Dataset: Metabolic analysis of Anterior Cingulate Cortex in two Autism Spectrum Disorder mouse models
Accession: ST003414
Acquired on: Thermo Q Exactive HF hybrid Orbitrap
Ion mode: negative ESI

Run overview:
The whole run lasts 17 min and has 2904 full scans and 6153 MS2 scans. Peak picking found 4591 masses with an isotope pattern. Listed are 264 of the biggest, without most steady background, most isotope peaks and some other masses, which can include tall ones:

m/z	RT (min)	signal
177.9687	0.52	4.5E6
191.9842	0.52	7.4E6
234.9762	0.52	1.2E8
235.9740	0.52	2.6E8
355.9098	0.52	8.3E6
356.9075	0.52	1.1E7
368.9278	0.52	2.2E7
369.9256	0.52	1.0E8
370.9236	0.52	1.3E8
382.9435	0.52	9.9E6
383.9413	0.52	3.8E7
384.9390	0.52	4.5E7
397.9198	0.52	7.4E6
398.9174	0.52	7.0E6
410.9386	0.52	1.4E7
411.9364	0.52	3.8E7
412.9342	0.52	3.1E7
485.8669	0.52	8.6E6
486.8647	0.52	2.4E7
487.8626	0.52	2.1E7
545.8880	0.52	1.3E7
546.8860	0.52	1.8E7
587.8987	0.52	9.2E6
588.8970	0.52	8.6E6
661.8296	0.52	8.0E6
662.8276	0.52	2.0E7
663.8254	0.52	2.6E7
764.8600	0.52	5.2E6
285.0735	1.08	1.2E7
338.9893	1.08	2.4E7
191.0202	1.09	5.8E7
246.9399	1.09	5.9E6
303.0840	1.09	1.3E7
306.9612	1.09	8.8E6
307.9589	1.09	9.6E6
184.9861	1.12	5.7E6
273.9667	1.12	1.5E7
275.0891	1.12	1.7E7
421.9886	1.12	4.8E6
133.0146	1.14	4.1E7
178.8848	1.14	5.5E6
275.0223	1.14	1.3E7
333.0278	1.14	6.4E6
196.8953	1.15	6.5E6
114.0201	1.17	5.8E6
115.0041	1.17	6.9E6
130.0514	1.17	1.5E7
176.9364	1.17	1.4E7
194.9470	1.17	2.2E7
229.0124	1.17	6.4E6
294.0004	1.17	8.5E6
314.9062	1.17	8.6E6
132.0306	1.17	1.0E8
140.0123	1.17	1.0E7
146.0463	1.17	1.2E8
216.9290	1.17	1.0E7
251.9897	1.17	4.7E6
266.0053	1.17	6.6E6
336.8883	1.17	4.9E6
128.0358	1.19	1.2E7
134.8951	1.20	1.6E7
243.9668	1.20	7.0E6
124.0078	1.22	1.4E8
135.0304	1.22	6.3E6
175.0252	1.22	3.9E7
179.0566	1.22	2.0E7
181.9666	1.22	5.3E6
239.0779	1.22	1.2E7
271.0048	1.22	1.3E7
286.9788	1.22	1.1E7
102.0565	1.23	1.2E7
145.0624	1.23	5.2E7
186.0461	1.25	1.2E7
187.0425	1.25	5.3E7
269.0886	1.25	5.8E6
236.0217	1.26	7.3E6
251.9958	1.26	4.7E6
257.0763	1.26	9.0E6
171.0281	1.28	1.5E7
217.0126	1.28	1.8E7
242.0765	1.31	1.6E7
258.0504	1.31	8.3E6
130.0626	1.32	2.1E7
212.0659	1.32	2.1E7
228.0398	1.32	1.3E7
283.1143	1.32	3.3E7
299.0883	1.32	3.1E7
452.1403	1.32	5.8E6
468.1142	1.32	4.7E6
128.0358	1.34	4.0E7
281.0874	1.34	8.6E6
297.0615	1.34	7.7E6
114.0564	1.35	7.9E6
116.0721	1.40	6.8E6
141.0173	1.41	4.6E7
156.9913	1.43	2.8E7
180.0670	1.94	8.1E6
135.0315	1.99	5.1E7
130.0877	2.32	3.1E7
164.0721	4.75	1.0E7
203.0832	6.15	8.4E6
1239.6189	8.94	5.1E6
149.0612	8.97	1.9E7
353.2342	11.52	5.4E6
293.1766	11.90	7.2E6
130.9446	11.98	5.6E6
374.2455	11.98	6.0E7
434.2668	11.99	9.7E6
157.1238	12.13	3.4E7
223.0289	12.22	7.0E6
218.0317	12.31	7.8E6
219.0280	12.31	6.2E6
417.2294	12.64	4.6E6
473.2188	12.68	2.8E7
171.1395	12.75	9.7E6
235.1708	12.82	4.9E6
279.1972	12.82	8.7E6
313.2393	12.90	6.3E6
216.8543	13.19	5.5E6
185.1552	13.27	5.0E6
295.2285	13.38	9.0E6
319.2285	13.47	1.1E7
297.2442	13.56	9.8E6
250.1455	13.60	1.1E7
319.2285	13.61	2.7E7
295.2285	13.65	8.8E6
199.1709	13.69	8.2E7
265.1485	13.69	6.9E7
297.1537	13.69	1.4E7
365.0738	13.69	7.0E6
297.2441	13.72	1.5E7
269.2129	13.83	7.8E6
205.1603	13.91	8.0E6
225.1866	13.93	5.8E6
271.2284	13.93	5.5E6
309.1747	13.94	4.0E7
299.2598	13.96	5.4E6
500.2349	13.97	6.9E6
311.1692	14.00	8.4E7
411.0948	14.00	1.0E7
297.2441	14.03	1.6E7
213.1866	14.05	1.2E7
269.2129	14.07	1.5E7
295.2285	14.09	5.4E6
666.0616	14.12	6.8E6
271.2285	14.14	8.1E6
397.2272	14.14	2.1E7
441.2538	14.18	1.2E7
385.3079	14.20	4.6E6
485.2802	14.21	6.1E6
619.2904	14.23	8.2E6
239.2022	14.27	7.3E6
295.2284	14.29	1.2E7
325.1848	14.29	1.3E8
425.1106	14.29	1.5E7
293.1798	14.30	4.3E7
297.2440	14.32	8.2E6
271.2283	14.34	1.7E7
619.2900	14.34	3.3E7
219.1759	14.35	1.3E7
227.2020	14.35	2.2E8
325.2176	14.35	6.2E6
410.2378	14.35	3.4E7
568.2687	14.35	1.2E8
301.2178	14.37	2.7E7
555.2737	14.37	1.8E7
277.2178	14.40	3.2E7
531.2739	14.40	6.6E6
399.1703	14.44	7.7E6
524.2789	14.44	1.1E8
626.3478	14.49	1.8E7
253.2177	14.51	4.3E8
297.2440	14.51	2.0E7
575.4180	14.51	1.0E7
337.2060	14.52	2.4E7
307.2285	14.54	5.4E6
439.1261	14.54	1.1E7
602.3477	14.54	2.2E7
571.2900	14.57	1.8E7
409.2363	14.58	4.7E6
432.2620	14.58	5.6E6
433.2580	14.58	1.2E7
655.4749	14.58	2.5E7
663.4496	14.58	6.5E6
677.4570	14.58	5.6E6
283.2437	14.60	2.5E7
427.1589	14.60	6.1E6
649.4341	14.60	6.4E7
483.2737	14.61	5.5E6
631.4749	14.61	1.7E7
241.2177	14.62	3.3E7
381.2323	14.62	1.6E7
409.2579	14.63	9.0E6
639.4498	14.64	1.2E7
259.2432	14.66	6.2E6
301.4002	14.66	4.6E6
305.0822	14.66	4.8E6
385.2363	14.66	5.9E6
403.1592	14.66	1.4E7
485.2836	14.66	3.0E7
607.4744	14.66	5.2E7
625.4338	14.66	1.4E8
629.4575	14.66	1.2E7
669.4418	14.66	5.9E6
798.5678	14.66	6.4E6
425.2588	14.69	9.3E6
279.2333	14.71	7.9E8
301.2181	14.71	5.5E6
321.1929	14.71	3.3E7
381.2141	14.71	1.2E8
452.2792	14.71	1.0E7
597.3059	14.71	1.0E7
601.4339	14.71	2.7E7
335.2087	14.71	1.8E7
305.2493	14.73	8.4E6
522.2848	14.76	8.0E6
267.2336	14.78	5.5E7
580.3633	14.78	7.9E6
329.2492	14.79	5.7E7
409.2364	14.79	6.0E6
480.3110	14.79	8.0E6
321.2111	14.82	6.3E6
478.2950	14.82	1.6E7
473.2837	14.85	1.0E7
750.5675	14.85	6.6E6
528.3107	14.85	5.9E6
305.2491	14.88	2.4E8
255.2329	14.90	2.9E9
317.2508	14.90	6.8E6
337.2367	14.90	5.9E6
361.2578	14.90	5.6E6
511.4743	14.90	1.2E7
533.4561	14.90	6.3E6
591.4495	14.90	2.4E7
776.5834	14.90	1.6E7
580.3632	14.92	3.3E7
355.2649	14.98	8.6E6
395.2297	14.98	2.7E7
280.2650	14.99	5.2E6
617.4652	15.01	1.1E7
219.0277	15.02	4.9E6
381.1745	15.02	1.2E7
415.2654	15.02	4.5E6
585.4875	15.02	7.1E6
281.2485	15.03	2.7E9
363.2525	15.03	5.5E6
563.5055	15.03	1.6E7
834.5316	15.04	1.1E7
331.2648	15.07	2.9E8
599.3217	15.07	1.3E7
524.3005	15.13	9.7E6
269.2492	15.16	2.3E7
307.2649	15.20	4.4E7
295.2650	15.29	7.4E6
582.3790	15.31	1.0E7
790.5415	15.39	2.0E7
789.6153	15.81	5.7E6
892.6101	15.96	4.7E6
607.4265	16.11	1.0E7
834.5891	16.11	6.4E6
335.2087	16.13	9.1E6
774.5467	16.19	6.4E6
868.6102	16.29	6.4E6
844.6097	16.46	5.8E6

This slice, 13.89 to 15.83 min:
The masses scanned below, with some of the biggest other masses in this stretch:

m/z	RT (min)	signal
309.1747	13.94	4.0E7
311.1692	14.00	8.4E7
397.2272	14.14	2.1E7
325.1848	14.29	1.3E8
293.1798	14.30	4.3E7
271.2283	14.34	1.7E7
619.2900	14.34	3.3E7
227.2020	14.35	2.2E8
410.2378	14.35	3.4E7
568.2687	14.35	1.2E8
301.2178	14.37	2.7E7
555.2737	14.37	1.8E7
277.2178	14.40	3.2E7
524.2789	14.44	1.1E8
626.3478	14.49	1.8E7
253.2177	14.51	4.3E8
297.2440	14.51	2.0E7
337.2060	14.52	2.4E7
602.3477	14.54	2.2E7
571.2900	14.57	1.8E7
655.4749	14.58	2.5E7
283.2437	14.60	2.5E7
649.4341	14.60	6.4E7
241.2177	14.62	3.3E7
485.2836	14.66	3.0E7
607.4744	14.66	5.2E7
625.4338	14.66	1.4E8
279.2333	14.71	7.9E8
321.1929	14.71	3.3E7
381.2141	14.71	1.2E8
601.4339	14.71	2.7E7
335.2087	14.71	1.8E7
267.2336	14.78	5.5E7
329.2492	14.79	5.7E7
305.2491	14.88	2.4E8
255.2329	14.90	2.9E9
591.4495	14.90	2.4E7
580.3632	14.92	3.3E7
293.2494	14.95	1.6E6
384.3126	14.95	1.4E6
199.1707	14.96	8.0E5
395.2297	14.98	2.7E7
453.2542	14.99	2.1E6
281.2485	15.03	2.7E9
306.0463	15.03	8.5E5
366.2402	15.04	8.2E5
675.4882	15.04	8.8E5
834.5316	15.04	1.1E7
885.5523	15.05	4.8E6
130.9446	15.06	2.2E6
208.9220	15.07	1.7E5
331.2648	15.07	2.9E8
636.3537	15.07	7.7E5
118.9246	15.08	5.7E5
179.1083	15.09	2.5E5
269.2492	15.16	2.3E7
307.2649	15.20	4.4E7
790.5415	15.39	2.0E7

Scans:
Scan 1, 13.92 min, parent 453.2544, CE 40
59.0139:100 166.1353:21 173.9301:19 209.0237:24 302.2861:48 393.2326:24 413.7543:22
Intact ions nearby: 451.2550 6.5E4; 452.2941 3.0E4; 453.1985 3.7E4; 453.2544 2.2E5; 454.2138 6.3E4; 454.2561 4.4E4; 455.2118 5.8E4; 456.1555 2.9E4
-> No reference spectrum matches. No formula scored well. Mass differences fit C2H4O2 to 393.2326.

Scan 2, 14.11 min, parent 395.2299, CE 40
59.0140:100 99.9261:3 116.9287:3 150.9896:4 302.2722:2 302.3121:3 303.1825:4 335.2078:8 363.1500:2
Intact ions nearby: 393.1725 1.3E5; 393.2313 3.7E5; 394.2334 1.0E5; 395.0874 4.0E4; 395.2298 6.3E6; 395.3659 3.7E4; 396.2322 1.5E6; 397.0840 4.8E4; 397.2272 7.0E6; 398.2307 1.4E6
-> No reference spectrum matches. Tentative formulas, best first: C18H35O9- 0.72. Under C18H35O9-: assigned ions: 335.2078 C16H31O7-, 59.0140 C2H3O2-.

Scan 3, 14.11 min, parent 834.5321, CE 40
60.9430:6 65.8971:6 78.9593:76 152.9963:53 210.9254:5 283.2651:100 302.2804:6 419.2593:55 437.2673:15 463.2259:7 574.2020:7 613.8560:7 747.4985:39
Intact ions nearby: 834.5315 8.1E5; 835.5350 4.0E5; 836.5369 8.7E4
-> Ion C46H77NO10P-, likely [M-H]- of C46H78NO10P; structure open. Confidence 0.99. Likely class: Glycerophospholipids.
Annotated peaks: 78.9593 O3P-; 152.9963 C3H6O5P-; 283.2651 C18H35O2-; 437.2673 C21H42O7P-; 463.2259 C25H36O6P-; 747.4985 C43H72O8P- (loss of C3H5NO2)

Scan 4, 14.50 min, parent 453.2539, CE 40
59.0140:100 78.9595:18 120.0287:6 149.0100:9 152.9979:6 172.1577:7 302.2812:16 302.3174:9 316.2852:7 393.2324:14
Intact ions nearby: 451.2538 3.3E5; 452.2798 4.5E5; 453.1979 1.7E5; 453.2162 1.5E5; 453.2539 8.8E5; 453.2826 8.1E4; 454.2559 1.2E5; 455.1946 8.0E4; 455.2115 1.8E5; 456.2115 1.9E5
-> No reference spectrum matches. No formula scored well. Mass differences fit C2H4O2 to 393.2324.

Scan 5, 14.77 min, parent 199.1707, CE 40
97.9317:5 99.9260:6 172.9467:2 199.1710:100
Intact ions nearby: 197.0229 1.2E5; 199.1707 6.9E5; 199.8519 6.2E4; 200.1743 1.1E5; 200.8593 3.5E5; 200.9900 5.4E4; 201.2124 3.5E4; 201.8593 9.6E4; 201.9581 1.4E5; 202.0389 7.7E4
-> Ion formula probably C12H23O2-. A better scan would help confirm this.

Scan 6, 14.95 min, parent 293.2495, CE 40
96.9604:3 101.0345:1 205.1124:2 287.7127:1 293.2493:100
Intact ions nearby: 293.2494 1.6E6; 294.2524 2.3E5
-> Ion formula probably C19H33O2-.

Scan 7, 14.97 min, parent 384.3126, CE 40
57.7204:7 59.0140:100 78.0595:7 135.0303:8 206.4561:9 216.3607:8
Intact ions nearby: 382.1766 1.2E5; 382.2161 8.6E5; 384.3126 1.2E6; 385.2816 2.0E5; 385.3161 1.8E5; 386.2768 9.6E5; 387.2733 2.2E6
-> Ion formula probably C22H42NO4-. Confidence 0.84.
Chance of each structure for C22H43NO4 [M-H]-: 0.12 [(2R,3S)-2-acetamido-1-hydroxyoctadecan-3-yl] acetate, CCCCCCCCCCCCCCCC(OC(C)=O)C(CO)NC(C)=O; 0.06 1,2-diacetylsphingosine, CCCCCCCCCCCCCCCC(O)C(COC(C)=O)NC(C)=O; 0.82 something else
Annotated peaks: 59.0140 C2H3O2-

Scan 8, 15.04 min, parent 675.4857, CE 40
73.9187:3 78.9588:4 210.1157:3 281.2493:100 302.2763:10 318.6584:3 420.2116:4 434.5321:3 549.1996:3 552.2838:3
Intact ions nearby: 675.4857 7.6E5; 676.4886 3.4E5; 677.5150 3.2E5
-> Ion formula probably C40H67O8-. Confidence 0.88.
Annotated peaks: 281.2493 C18H33O2-

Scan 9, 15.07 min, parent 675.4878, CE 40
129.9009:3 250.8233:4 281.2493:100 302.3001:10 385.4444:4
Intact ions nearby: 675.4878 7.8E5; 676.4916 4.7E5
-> Ion formula probably C40H67O8-. A better scan would help confirm this. Confidence 0.86.
Annotated peaks: 281.2493 C18H33O2-

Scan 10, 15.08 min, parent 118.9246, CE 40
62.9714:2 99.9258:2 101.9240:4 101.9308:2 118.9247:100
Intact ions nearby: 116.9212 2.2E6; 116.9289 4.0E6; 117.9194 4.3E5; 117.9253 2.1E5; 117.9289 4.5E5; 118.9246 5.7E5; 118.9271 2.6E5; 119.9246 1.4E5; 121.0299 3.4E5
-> Reads as inorganic or metal-containing ion. Confidence 0.65.

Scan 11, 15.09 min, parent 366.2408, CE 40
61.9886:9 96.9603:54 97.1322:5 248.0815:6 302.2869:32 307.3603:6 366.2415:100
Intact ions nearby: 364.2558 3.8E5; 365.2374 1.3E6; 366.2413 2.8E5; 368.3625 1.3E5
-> Ion formula probably C18H37O5S-. What was isolated is the M+1 isotope of that ion.

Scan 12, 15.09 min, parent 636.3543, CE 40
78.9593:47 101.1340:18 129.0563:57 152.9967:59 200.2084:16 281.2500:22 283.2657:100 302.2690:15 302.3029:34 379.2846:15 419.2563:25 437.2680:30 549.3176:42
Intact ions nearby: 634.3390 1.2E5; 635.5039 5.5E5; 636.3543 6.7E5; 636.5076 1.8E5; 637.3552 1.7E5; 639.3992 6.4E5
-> A weak lead: PS 24:1;O, C30H56NO11P, [M-H]-. Confidence 0.81.
Annotated peaks: 78.9593 O3P-; 101.1340 C7H17-; 129.0563 C6H9O3-; 152.9967 C3H6O5P-; 281.2500 C18H33O2-; 283.2657 C18H35O2-; 437.2680 C21H42O7P-

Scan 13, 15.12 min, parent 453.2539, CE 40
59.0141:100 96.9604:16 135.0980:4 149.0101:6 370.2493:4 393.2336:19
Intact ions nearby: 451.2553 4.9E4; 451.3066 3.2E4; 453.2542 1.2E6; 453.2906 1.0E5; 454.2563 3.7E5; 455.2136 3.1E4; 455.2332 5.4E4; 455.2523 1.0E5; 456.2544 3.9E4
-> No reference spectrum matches. Tentative formulas, best first: C21H41O8S- 0.20. Mass differences fit C2H4O2 to 393.2336.

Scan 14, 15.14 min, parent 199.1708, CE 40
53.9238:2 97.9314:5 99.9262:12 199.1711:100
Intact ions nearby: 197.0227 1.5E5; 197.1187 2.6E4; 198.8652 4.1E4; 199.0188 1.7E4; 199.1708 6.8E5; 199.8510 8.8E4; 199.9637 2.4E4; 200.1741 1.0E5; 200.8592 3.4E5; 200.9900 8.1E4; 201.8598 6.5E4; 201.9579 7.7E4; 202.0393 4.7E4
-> Composition C12H23O2-; not identified further.

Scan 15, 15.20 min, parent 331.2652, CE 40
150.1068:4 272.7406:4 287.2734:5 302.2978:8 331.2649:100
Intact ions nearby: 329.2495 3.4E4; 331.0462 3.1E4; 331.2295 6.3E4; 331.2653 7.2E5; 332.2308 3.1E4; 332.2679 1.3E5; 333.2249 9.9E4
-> Ion formula probably C22H35O2-. May be an in-source fragment.

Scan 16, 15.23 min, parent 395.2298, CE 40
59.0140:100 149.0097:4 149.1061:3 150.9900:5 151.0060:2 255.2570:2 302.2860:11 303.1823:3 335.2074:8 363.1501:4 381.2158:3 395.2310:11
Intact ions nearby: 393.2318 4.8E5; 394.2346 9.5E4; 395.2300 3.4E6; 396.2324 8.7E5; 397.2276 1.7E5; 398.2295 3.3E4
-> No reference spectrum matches. Tentative formulas, best first: C18H35O9- 0.82. Under C18H35O9-: fragment formulas: 335.2074 C16H31O7-, 59.0140 C2H3O2-.

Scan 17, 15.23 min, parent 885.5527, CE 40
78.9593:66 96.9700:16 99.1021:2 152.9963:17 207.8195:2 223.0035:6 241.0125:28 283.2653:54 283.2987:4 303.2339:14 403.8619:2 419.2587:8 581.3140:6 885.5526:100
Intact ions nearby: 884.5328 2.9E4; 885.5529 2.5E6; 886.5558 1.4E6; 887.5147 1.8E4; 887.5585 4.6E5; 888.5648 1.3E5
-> PI 18:0_20:4, C47H83O13P, [M-H]-; phosphatidylinositol by its class-specific fragments. Chain lengths come from the fragments; sn-positions and double-bond positions are open.
Annotated peaks: 78.9593 O3P-; 96.9700 H2O4P-; 152.9963 C3H6O5P-; 241.0125 C6H10O8P-; 283.2653 C18H35O2-; 303.2339 C20H31O2-; 419.2587 C21H40O6P-; 885.5526 precursor

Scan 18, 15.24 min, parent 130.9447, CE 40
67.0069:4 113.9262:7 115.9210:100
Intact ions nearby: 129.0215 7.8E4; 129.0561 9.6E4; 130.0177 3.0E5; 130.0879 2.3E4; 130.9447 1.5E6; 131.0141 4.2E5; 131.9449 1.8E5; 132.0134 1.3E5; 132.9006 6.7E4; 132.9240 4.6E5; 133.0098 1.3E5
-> Reads as inorganic or metal-containing ion. A better scan would help confirm this. Confidence 0.78.

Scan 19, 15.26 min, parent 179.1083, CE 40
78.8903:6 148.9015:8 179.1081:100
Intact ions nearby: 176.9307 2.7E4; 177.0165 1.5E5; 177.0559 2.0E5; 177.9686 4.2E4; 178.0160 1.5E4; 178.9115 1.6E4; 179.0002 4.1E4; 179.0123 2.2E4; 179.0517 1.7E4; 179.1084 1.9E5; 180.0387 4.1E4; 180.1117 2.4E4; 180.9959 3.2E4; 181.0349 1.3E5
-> Composition C11H15O2-; not identified further. A better scan would help confirm this.

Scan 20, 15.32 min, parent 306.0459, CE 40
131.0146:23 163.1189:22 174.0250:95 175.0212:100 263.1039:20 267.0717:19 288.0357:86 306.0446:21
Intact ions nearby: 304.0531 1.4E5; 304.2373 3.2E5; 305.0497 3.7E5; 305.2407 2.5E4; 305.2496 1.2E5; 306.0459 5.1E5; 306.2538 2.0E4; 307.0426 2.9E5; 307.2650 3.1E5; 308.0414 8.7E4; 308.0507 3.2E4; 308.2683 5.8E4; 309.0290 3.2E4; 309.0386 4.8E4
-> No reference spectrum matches. Tentative formulas, best first: C14H10ClFN3O2- 0.41. Mass differences fit H2O to 288.0357.

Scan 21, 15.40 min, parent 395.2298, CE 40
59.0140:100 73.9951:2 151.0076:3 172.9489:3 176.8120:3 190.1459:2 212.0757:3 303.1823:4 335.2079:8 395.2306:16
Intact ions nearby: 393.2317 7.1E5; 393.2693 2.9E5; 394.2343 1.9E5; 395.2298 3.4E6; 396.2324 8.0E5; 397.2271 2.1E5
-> Ion formula probably C18H35O9-. Another ion of the same compound would help confirm this. Confidence 0.75.
Annotated peaks: 59.0140 C2H3O2-; 335.2079 C16H31O7- (loss of C2H4O2); 395.2306 precursor

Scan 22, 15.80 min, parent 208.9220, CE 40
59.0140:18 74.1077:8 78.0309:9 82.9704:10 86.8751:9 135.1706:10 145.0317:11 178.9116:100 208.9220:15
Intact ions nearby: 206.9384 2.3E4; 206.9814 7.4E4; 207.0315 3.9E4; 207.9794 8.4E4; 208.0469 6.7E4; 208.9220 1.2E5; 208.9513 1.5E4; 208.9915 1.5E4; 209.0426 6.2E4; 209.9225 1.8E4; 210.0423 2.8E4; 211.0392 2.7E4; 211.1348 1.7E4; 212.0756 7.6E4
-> Reads as inorganic or metal-containing ion. A better scan would help confirm this. Confidence 0.78.

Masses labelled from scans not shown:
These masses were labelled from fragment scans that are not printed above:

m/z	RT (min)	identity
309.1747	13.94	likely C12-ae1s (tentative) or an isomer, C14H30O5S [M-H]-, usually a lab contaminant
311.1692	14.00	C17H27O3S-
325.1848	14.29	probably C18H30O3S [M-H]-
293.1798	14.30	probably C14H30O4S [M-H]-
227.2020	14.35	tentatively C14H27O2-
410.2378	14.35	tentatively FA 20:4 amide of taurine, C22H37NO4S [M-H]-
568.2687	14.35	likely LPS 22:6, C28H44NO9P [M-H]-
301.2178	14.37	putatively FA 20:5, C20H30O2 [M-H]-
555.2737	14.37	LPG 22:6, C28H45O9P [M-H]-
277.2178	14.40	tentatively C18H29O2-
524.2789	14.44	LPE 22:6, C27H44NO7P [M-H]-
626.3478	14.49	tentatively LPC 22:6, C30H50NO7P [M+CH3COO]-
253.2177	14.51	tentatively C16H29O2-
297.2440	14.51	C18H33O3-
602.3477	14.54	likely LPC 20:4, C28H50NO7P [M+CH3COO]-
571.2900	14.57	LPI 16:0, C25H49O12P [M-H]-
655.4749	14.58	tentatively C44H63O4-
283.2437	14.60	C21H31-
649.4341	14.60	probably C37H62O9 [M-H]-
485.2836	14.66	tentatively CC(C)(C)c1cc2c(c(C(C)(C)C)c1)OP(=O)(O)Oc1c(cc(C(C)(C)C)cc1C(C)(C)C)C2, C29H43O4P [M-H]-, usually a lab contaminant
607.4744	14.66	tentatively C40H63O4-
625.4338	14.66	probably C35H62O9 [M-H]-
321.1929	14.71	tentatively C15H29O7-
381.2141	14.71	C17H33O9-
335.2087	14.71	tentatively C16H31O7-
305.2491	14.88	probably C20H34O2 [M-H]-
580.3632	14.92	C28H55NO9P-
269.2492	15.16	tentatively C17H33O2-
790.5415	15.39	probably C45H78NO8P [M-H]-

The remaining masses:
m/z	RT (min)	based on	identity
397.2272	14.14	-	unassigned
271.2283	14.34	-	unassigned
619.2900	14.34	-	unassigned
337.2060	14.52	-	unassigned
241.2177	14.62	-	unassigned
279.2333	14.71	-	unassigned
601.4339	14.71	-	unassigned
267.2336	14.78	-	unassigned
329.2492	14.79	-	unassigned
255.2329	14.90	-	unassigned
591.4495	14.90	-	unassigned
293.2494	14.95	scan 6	tentatively C19H33O2-
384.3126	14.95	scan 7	tentatively C22H42NO4-
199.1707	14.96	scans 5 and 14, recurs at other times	tentatively C12H23O2- (perhaps background, or a peak's tail)
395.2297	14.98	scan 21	tentatively C18H35O9-
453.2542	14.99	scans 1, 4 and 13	unassigned
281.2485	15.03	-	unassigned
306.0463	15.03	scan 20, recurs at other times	unassigned (perhaps background, or a peak's tail)
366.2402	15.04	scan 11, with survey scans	probably an isotope peak of 365.2375
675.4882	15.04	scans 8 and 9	tentatively C40H67O8-
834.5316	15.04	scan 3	probably C46H78NO10P [M-H]-
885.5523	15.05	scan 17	PI 18:0_20:4, C47H83O13P [M-H]-
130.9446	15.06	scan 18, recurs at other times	probably an inorganic or metal-containing ion (perhaps background, or a peak's tail)
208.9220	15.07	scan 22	probably an inorganic or metal-containing ion
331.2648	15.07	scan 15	tentatively C22H35O2-
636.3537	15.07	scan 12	tentatively PS 24:1;O, C30H56NO11P [M-H]-
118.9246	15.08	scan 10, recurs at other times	probably an inorganic or metal-containing ion (perhaps background, or a peak's tail)
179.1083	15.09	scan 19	probably C11H15O2-
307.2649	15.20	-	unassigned